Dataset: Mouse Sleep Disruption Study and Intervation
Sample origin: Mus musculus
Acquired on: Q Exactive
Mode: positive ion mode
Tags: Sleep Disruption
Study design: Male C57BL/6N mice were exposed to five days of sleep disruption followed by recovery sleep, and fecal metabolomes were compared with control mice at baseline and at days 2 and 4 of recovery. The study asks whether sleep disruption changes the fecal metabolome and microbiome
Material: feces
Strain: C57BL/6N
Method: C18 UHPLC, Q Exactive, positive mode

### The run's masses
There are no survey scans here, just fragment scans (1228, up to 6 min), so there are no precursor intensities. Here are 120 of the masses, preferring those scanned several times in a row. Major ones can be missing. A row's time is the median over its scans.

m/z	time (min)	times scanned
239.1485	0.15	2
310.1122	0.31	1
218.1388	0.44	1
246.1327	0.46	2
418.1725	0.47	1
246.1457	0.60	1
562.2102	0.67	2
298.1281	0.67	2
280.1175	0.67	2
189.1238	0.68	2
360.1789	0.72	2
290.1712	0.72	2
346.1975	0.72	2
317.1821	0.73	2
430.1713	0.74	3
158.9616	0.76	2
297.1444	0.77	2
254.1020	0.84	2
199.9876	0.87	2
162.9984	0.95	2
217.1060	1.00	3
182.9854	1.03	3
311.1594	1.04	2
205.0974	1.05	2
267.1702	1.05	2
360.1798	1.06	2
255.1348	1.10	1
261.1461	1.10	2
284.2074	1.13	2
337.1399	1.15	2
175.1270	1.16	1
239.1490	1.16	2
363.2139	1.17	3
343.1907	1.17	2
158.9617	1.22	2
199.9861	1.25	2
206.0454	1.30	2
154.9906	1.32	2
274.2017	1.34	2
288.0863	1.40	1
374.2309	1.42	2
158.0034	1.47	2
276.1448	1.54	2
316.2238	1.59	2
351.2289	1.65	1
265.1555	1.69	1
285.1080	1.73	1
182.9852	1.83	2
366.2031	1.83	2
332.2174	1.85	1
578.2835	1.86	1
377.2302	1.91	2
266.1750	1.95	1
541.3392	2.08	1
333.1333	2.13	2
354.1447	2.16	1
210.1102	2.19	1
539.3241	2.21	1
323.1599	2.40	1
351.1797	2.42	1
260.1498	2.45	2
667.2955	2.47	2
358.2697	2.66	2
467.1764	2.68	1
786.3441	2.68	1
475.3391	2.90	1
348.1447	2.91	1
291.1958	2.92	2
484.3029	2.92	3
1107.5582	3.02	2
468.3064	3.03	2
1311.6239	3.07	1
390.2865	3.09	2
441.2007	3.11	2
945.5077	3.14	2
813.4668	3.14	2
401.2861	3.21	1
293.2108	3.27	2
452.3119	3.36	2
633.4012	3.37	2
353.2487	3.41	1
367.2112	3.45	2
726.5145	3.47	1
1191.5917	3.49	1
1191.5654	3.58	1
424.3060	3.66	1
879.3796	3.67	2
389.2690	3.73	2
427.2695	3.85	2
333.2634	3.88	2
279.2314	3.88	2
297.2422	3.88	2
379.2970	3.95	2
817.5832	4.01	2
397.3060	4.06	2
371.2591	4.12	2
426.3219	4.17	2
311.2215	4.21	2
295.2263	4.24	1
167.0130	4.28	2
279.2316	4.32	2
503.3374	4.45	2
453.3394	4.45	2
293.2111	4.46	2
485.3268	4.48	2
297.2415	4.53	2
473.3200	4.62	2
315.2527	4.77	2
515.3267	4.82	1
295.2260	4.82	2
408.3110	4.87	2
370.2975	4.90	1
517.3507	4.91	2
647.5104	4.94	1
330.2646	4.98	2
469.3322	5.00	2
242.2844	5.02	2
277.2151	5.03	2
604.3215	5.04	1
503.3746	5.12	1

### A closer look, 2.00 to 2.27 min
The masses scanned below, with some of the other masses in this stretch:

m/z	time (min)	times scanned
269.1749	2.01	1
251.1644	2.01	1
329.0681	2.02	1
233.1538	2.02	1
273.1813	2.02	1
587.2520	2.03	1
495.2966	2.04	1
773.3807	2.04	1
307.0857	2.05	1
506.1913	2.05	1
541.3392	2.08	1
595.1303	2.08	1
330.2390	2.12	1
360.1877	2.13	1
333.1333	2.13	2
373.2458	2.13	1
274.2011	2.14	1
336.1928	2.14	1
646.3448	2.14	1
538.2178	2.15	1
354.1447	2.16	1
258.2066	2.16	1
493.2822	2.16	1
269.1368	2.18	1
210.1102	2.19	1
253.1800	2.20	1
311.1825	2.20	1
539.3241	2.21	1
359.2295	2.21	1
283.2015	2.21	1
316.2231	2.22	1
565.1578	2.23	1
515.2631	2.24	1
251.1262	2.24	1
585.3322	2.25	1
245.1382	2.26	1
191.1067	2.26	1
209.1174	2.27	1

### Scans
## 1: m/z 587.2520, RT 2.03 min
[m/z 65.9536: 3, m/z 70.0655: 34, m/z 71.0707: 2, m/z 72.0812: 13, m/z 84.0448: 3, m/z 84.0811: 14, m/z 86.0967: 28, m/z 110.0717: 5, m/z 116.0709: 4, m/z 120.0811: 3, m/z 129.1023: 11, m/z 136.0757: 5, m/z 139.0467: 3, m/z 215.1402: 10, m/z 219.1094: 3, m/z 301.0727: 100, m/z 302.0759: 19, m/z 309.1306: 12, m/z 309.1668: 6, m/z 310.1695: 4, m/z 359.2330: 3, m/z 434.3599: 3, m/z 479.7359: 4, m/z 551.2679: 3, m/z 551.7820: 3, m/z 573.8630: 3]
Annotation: Fragments with one fitting formula: 86.0967 C5H12N+, 84.0811 C5H10N+, 72.0812 C4H10N+, 70.0655 C4H8N+. Often a marker: 86.0967 (leucine or isoleucine immonium), 70.0655 (proline immonium); isomers are possible.

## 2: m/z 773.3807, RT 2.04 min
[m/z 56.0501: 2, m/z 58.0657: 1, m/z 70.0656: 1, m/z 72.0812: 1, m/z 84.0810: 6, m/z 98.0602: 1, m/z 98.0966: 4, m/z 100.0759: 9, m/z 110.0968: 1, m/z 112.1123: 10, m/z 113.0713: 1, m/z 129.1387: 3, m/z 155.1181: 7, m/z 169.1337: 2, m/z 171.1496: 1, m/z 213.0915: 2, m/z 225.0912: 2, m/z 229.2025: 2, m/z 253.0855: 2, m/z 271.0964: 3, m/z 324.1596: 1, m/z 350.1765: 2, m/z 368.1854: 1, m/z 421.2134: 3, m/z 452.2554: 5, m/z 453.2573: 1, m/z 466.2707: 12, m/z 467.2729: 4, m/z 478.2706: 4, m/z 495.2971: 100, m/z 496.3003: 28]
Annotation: Fragments with one fitting formula: 112.1123 C7H14N+, 84.0810 C5H10N+.

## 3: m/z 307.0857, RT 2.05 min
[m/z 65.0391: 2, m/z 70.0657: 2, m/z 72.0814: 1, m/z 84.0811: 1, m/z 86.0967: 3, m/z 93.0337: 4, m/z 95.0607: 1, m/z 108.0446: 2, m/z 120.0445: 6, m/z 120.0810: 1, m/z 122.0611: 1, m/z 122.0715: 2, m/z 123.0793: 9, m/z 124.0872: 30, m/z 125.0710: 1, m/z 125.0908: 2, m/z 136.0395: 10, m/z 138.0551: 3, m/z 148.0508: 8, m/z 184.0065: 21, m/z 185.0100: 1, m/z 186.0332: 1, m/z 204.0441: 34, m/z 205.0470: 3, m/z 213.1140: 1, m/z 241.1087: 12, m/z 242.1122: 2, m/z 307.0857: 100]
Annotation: Likely Cc1cc(C)nc(NS(=O)(=O)c2ccc(NC=O)cc2)n1 (C13H14N4O3S, [M+H]+). (p = 0.73). Class: Benzene and substituted derivatives.
Peak assignments: 307.0857 C13H15N4O3S+ precursor | 241.1087 C13H13N4O+ (loss of H2O2S) | 204.0441 C6H10N3O3S+ | 184.0065 C7H6NO3S+ (*S(=O)(=O)c1ccc(NC=O)cc1) | 148.0508 C7H6N3O+ | 138.0551 C7H8NO2+ | 136.0395 C7H6NO2+ | 124.0872 C6H10N3+ (*Nc1nc(C)cc(C)n1) | 123.0793 C6H9N3+• | 122.0715 C6H8N3+ (*Nc1nc(C)cc(C)n1) | 120.0445 C7H6NO+ (*c1ccc(NC=O)cc1) | 108.0446 C6H6NO+ | 93.0337 C6H5O+ | 70.0657 C4H8N+ | 65.0391 C5H5+
Structure candidates for C13H14N4O3S [M+H]+, most likely first: Cc1cc(C)nc(NS(=O)(=O)c2ccc(NC=O)cc2)n1 (0.73) | something else (0.27)

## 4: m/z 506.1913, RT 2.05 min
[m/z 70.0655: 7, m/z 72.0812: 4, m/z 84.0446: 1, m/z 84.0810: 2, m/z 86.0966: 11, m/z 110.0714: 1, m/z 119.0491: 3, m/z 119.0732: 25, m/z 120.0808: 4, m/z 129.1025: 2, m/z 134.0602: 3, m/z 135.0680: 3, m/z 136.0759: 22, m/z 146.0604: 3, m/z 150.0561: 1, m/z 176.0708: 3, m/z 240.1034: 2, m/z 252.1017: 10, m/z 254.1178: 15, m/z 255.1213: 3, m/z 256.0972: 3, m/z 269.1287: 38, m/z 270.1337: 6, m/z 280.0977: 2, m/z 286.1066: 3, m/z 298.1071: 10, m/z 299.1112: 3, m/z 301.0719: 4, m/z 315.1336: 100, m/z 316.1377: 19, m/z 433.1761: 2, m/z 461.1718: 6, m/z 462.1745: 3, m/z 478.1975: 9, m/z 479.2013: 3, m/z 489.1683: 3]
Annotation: C27H28N3O7+; most likely C27H27N3O7 as [M+H]+. No structure assigned. (p = 0.97). Class: Carboxylic acids and derivatives.
Peak assignments: 478.1975 C26H28N3O6+ (loss of CO) | 461.1718 C26H25N2O6+ (loss of CH3NO) | 315.1336 C17H19N2O4+ | 301.0719 C16H13O6+ | 298.1071 C17H16NO4+ | 269.1287 C16H17N2O2+ | 254.1178 C16H16NO2+ | 252.1017 C16H14NO2+ | 136.0759 C8H10NO+ | 119.0732 C8H9N+• | 86.0966 C5H12N+ | 72.0812 C4H10N+ | 70.0655 C4H8N+
Structure candidates for C27H27N3O7 [M+H]+, most likely first: NC1Cc2ccc(O)c(c2)Oc2ccc(cc2)CC(C(=O)O)NC(=O)C(Cc2ccc(O)cc2)NC1=O (in silico) (0.14) | NC1Cc2ccc(cc2)Oc2cc(ccc2O)CC(C(=O)O)N=C(O)C(Cc2ccc(O)cc2)N=C1O (in silico) (0.03) | something else (0.83)

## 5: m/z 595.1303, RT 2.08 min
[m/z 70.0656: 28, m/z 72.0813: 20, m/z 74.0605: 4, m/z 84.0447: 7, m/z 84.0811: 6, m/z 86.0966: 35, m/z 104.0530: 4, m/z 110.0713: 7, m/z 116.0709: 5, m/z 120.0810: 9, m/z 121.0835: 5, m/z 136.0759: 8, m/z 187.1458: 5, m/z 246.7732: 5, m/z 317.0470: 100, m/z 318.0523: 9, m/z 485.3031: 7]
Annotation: Fragments with one fitting formula: 120.0810 C8H10N+, 116.0709 C5H10NO2+, 110.0713 C5H8N3+, 86.0966 C5H12N+, 84.0811 C5H10N+, 84.0447 C4H6NO+, 72.0813 C4H10N+, 70.0656 C4H8N+. Often a marker: 86.0966 (leucine or isoleucine immonium), 70.0656 (proline immonium); isomers are possible.

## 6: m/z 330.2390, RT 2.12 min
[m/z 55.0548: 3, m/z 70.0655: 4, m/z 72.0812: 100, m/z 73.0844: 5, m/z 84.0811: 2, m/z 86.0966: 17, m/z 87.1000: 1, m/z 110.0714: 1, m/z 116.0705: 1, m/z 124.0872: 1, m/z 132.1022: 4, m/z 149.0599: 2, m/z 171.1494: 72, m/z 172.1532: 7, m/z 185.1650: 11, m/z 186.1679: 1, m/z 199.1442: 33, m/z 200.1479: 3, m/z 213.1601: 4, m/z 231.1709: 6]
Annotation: C16H32N3O4+; most likely C16H31N3O4 as [M+H]+. No structure assigned. (p = 0.99).
Peak assignments: 231.1709 C11H23N2O3+ (loss of C5H9NO) | 199.1442 C10H19N2O2+ | 185.1650 C10H21N2O+ | 171.1494 C9H19N2O+ | 86.0966 C5H12N+ | 72.0812 C4H10N+
Structure candidates for C16H31N3O4 [M+H]+, most likely first: Val-Val-Leu, CC(C)CC(NC(=O)C(NC(=O)C(N)C(C)C)C(C)C)C(=O)O (0.29) | Val-Val-Ile, CCC(C)C(NC(=O)C(NC(=O)C(N)C(C)C)C(C)C)C(=O)O (0.18) | something else (0.53)

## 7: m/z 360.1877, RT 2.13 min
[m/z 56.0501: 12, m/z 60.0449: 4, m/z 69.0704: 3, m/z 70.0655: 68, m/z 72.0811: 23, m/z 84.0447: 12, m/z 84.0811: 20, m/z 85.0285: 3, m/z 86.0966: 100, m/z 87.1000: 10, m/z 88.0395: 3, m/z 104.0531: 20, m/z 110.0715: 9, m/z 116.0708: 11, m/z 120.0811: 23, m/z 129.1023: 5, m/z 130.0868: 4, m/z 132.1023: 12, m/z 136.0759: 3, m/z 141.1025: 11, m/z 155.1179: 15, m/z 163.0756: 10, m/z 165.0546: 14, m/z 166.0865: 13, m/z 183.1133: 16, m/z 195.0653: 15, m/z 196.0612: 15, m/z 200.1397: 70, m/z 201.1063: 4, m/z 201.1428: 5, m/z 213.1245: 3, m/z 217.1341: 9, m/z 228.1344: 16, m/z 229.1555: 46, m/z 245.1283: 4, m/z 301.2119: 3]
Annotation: Fragments with one fitting formula: 132.1023 C6H14NO2+, 120.0811 C8H10N+, 116.0708 C5H10NO2+, 86.0966 C5H12N+, 84.0811 C5H10N+, 84.0447 C4H6NO+, 72.0811 C4H10N+, 70.0655 C4H8N+, 56.0501 C3H6N+. Often a marker: 120.0811 (phenylalanine immonium), 86.0966 (leucine or isoleucine immonium), 84.0811 (lysine or pipecolate immonium); isomers are possible.

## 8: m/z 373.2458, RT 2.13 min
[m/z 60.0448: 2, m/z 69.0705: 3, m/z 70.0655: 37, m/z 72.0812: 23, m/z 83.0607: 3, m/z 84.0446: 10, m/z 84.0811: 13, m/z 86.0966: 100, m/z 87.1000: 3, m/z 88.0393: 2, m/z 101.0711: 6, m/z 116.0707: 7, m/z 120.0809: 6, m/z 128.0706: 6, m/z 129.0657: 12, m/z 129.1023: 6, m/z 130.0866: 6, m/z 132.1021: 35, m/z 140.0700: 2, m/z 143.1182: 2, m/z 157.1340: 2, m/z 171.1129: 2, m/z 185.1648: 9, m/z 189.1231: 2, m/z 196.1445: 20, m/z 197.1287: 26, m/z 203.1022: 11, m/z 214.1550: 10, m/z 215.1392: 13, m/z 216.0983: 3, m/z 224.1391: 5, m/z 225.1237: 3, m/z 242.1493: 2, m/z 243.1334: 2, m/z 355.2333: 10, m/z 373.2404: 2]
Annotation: C17H33N4O5+; most likely C17H32N4O5 as [M+H]+. No structure assigned. (p = 0.96).
Peak assignments: 355.2333 C17H31N4O4+ (loss of H2O) | 224.1391 C11H18N3O2+ | 215.1392 C10H19N2O3+ | 214.1550 C10H20N3O2+ | 203.1022 C8H15N2O4+ | 197.1287 C10H17N2O2+ | 196.1445 C10H18N3O+ | 185.1648 C10H21N2O+ | 132.1021 C6H14NO2+ | 130.0866 C6H12NO2+ | 129.1023 C6H13N2O+ | 129.0657 C5H9N2O2+ | 128.0706 C6H10NO2+ | 120.0809 C8H10N+ | 116.0707 C5H10NO2+ | 101.0711 C4H9N2O+ | 86.0966 C5H12N+ | 84.0811 C5H10N+ | 84.0446 C4H6NO+ | 72.0812 C4H10N+ | 70.0655 C4H8N+
Structure candidates for C17H32N4O5 [M+H]+, most likely first: Gln-Ile-Leu, CCC(C)C(NC(=O)C(N)CCC(N)=O)C(=O)NC(CC(C)C)C(=O)O (0.08) | Gln-Leu-Ile, CCC(C)C(NC(=O)C(CC(C)C)NC(=O)C(N)CCC(N)=O)C(=O)O (0.05) | Gln-Leu-Leu, CC(C)CC(NC(=O)C(CC(C)C)NC(=O)C(N)CCC(N)=O)C(=O)O (0.05) | something else (0.82)

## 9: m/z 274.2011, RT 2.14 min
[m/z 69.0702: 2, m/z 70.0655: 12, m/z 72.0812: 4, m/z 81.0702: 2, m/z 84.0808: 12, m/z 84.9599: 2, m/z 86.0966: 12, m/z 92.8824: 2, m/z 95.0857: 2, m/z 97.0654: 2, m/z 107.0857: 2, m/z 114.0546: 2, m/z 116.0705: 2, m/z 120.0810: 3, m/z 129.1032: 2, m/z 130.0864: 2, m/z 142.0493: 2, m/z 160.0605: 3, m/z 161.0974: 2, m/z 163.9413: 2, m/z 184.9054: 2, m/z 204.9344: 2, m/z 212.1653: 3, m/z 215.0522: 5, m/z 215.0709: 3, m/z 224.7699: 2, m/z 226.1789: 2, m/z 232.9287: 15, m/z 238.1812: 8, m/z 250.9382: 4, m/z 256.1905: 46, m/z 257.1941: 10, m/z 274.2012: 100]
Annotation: C14H28NO4+; most likely C14H27NO4 as [M+H]+. No structure assigned. (p = 0.87).
Peak assignments: 274.2012 C14H28NO4+ precursor | 256.1905 C14H26NO3+ (loss of H2O) | 238.1812 C14H24NO2+ (loss of 2 H2O) | 212.1653 C12H22NO2+ (loss of C2H6O2) | 160.0605 C6H10NO4+ | 142.0493 C6H8NO3+ | 130.0864 C6H12NO2+ | 120.0810 C8H10N+ | 116.0705 C5H10NO2+ | 114.0546 C5H8NO2+ | 107.0857 C8H11+ | 97.0654 C6H9O+ | 95.0857 C7H11+ | 86.0966 C5H12N+ | 84.0808 C5H10N+ | 81.0702 C6H9+ | 72.0812 C4H10N+ | 70.0655 C4H8N+

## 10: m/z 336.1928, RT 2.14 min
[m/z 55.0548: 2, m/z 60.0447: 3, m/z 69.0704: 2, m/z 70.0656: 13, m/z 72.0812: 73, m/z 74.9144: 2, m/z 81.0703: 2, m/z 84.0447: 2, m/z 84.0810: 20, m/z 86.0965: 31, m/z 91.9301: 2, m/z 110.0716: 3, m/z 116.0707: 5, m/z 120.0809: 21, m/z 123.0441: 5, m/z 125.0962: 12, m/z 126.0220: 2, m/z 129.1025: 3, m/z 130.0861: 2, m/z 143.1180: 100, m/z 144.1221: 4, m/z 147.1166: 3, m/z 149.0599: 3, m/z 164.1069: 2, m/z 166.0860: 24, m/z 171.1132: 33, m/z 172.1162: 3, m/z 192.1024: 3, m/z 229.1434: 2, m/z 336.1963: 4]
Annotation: [M+H]+ of C17H25N3O4; a weak lead is Ala-Val-Phe, CC(N)C(=O)NC(C(=O)NC(Cc1ccccc1)C(=O)O)C(C)C or something close to it. (p = 0.53). Class: Polypeptides.
Peak assignments: 336.1963 C17H26N3O4+ precursor | 171.1132 C8H15N2O2+ | 166.0860 C9H12NO2+ | 143.1180 C7H15N2O+ | 125.0962 C8H13O+ | 123.0441 C7H7O2+ | 120.0809 C8H10N+ | 116.0707 C5H10NO2+ | 86.0965 C5H12N+ | 84.0810 C5H10N+ | 72.0812 C4H10N+ | 70.0656 C4H8N+
Structure candidates for C17H25N3O4 [M+H]+, most likely first: Ala-Val-Phe, CC(N)C(=O)NC(C(=O)NC(Cc1ccccc1)C(=O)O)C(C)C (0.25) | Val-Ala-Phe, CC(NC(=O)C(N)C(C)C)C(=O)NC(Cc1ccccc1)C(=O)O (0.07) | something else (0.68)

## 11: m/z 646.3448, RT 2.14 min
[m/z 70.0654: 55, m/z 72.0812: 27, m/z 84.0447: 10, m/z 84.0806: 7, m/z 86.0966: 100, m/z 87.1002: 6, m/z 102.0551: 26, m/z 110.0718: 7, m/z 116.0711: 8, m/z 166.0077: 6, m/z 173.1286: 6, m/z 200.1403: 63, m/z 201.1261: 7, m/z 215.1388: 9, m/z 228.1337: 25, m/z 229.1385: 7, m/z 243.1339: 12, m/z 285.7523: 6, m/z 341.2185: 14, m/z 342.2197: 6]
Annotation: Best ion formula, uncertain: C27H48N7O11+. (p = 0.82).
Peak assignments: 243.1339 C11H19N2O4+ | 228.1337 C10H18N3O3+ | 215.1388 C10H19N2O3+ | 200.1403 C9H18N3O2+ | 173.1286 C8H17N2O2+ | 116.0711 C5H10NO2+ | 110.0718 C5H8N3+ | 102.0551 C4H8NO2+ | 86.0966 C5H12N+ | 84.0806 C5H10N+ | 84.0447 C4H6NO+ | 72.0812 C4H10N+ | 70.0654 C4H8N+

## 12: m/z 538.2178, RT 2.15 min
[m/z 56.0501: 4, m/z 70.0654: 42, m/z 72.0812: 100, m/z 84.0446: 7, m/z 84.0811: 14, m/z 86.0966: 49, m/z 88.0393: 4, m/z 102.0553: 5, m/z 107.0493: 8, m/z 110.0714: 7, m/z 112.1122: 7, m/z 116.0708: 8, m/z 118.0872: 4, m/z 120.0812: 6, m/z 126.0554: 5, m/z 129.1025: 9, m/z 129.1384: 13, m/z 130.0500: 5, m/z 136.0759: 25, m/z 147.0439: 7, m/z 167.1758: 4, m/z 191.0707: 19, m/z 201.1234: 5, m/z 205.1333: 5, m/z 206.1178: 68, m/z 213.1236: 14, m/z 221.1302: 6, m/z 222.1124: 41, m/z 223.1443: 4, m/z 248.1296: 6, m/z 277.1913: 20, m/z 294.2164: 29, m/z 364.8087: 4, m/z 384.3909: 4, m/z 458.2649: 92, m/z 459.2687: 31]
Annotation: Fragments with one fitting formula: 129.1384 C7H17N2+, 126.0554 C6H8NO2+, 120.0812 C8H10N+, 116.0708 C5H10NO2+, 112.1122 C7H14N+, 102.0553 C4H8NO2+, 86.0966 C5H12N+, 84.0811 C5H10N+, 84.0446 C4H6NO+, 72.0812 C4H10N+, 70.0654 C4H8N+. Often a marker: 86.0966 (leucine or isoleucine immonium), 70.0654 (proline immonium); isomers are possible.

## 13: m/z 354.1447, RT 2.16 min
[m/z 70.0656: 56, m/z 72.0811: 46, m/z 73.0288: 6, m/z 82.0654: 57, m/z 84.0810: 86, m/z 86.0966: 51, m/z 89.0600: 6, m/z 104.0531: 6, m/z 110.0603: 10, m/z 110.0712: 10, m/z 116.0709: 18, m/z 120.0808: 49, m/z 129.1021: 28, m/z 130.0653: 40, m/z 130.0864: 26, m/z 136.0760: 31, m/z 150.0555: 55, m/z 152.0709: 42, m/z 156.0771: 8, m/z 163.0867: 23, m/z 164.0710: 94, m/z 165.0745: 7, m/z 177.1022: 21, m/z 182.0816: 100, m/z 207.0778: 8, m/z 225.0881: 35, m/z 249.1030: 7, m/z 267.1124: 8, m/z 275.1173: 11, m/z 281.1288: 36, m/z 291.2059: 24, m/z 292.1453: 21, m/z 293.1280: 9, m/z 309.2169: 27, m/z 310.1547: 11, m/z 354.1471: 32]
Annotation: [M+H]+ of C19H19N3O4; best candidate, uncertain: Cc1ncc(CO)c(C2NC(C(=O)O)Cc3c2[nH]c2ccccc32)c1O. (p = 0.51).
Peak assignments: 354.1471 C19H20N3O4+ precursor | 310.1547 C18H20N3O2+ (loss of CO2) | 293.1280 C18H17N2O2+ (loss of CH3NO2) | 292.1453 C18H18N3O+ (loss of CH2O3) | 281.1288 C17H17N2O2+ (loss of C2H3NO2) | 275.1173 C18H15N2O+ (loss of CH5NO3) | 267.1124 C16H15N2O2+ (loss of C3H5NO2) | 249.1030 C16H13N2O+ | 225.0881 C10H13N2O4+ | 207.0778 C10H11N2O3+ | 182.0816 C9H12NO3+ | 177.1022 C10H13N2O+ | 164.0710 C9H10NO2+ | 163.0867 C9H11N2O+ | 156.0771 C6H10N3O2+ | 152.0709 C8H10NO2+ | 150.0555 C8H8NO2+ | 136.0760 C8H10NO+ | 130.0864 C6H12NO2+ | 130.0653 C9H8N+ | 129.1021 C6H13N2O+ | 120.0808 C8H10N+ | 116.0709 C5H10NO2+ | 110.0712 C5H8N3+ | 110.0603 C6H8NO+ | 86.0966 C5H12N+ | 84.0810 C5H10N+ | 82.0654 C5H8N+ | 73.0288 C3H5O2+ | 72.0811 C4H10N+ | 70.0656 C4H8N+
Structure candidates for C19H19N3O4 [M+H]+, most likely first: Cc1ncc(CO)c(C2NC(C(=O)O)Cc3c2[nH]c2ccccc32)c1O (0.51) | something else (0.49)

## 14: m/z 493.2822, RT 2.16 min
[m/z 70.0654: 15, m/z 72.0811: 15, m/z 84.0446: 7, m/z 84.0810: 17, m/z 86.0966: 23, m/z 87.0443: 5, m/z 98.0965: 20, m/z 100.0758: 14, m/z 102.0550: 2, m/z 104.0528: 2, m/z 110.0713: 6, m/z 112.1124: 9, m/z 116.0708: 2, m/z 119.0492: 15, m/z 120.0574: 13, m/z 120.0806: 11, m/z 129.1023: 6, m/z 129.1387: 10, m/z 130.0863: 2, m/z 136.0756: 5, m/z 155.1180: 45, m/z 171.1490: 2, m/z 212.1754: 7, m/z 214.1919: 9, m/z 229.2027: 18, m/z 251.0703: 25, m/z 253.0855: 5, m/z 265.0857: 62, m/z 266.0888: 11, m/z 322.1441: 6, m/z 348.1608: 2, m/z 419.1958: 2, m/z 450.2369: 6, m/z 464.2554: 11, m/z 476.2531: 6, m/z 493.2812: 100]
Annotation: Best ion formula, uncertain: C28H37N4O4+. (p = 0.50).
Peak assignments: 493.2812 C28H37N4O4+ precursor | 476.2531 C28H34N3O4+ (loss of NH3) | 464.2554 C27H34N3O4+ (loss of CH3N) | 450.2369 C26H32N3O4+ (loss of C2H5N) | 322.1441 C20H20NO3+ | 265.0857 C17H13O3+ | 253.0855 C16H13O3+ | 251.0703 C16H11O3+ | 229.2027 C11H25N4O+ | 214.1919 C11H24N3O+ | 212.1754 C11H22N3O+ | 155.1180 C8H15N2O+ | 136.0756 C8H10NO+ | 129.1387 C7H17N2+ | 129.1023 C6H13N2O+ | 120.0806 C8H10N+ | 120.0574 C8H8O+• | 119.0492 C8H7O+ | 112.1124 C7H14N+ | 110.0713 C5H8N3+ | 100.0758 C5H10NO+ | 98.0965 C6H12N+ | 87.0443 C4H7O2+ | 86.0966 C5H12N+ | 84.0810 C5H10N+ | 84.0446 C4H6NO+ | 72.0811 C4H10N+ | 70.0654 C4H8N+
Structure candidates for C28H36N4O4 [M+H]+, most likely first: O=C1C2c3cc(ccc3OC2c2ccc(O)cc2)C2CC(O)=NCCCN1CCCCNCCCN2 (0.21) | something else (0.79)

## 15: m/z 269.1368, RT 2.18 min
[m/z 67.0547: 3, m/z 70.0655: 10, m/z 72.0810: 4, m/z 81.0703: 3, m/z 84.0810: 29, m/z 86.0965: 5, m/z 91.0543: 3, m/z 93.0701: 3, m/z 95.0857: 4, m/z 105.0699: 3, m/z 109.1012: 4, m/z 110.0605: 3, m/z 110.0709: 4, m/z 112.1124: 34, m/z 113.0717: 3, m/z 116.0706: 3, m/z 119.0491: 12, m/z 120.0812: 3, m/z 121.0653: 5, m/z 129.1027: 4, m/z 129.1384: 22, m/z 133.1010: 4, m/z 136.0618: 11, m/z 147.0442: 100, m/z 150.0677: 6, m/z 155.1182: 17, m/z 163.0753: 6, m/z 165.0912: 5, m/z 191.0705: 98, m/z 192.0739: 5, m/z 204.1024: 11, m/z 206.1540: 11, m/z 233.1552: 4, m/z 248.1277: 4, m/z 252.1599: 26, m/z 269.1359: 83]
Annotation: Fragments with one fitting formula: 129.1384 C7H17N2+, 112.1124 C7H14N+, 86.0965 C5H12N+, 84.0810 C5H10N+, 70.0655 C4H8N+. Often a marker: 84.0810 (lysine or pipecolate immonium); isomers are possible.

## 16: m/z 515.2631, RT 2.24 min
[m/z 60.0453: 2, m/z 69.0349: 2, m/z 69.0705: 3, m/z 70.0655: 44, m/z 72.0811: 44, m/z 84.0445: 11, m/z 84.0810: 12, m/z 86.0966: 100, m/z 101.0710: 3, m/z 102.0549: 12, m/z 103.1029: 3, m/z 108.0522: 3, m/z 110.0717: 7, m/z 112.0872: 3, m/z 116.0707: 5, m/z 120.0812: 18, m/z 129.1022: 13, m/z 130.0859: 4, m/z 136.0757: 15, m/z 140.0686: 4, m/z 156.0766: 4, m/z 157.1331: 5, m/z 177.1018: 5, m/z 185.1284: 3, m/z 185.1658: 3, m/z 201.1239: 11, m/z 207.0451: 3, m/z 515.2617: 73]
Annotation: [M+Na]+ of C28H36N4O4; a weak lead is O=C1C2c3cc(ccc3OC2c2ccc(O)cc2)C2CC(O)=NCCCN1CCCCNCCCN2 or something close to it. This ion alone may not settle the call. (p = 0.50).
Peak assignments: 515.2617 C28H36N4NaO4+ precursor | 201.1239 C9H17N2O3+ | 177.1018 C10H13N2O+ | 157.1331 C8H17N2O+ | 156.0766 C6H10N3O2+ | 136.0757 C8H10NO+ | 129.1022 C6H13N2O+ | 120.0812 C8H10N+ | 116.0707 C5H10NO2+ | 110.0717 C5H8N3+ | 102.0549 C4H8NO2+ | 86.0966 C5H12N+ | 84.0810 C5H10N+ | 84.0445 C4H6NO+ | 72.0811 C4H10N+ | 70.0655 C4H8N+

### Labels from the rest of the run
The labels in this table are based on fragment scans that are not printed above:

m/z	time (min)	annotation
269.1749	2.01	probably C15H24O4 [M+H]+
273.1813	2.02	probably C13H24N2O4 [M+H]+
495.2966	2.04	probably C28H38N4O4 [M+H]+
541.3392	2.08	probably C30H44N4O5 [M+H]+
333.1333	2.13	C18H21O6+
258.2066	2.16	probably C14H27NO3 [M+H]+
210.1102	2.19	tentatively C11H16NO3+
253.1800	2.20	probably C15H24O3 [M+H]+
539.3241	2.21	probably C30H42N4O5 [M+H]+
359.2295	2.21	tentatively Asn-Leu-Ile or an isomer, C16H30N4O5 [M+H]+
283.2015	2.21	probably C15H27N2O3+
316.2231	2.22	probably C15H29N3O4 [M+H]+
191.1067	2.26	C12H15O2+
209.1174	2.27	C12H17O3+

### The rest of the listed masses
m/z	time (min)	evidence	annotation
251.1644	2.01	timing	probably [M+H-H2O]+ of the molecule that gives 269.1749 (C15H24O4)
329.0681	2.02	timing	probably [M+Na]+ of the molecule that gives 307.0857 (likely Cc1cc(C)nc(NS(=O)(=O)c2ccc(NC=O)cc2)n1)
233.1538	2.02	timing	probably [M+H-2H2O]+ of the molecule that gives 269.1749 (C15H24O4)
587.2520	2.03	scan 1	unknown
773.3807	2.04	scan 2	unknown
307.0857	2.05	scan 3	likely Cc1cc(C)nc(NS(=O)(=O)c2ccc(NC=O)cc2)n1, C13H14N4O3S [M+H]+
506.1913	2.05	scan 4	probably C27H27N3O7 [M+H]+
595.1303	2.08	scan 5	unknown
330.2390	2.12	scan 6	probably C16H31N3O4 [M+H]+
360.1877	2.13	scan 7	unknown
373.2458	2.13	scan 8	probably C17H32N4O5 [M+H]+
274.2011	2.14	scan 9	probably C14H27NO4 [M+H]+
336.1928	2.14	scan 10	tentatively Ala-Val-Phe or an isomer, C17H25N3O4 [M+H]+
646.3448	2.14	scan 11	tentatively C27H48N7O11+
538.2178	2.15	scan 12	unknown
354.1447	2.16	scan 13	tentatively Cc1ncc(CO)c(C2NC(C(=O)O)Cc3c2[nH]c2ccccc32)c1O, C19H19N3O4 [M+H]+
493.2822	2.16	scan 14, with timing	probably [M+H]+ of the molecule that gives 515.2631 (C28H36N4O4)
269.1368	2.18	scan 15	unknown
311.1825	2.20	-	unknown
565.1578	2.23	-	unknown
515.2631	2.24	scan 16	tentatively O=C1C2c3cc(ccc3OC2c2ccc(O)cc2)C2CC(O)=NCCCN1CCCCNCCCN2 or an isomer, C28H36N4O4 [M+Na]+
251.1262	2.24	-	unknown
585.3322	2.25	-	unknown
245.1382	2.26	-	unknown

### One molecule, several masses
- At 2.01 min, 3 masses probably come from one molecule, C15H24O4: 269.1749 [M+H]+, 251.1644 [M+H-H2O]+ and 233.1538 [M+H-2H2O]+.
- At 2.05 min, 2 masses probably come from one molecule, likely Cc1cc(C)nc(NS(=O)(=O)c2ccc(NC=O)cc2)n1 (C13H14N4O3S): 307.0857 [M+H]+ and 329.0681 [M+Na]+.
- At 2.24 min, 2 masses probably come from one molecule, tentatively O=C1C2c3cc(ccc3OC2c2ccc(O)cc2)C2CC(O)=NCCCN1CCCCNCCCN2 or an isomer (C28H36N4O4): 515.2631 [M+Na]+ and 493.2822 [M+H]+.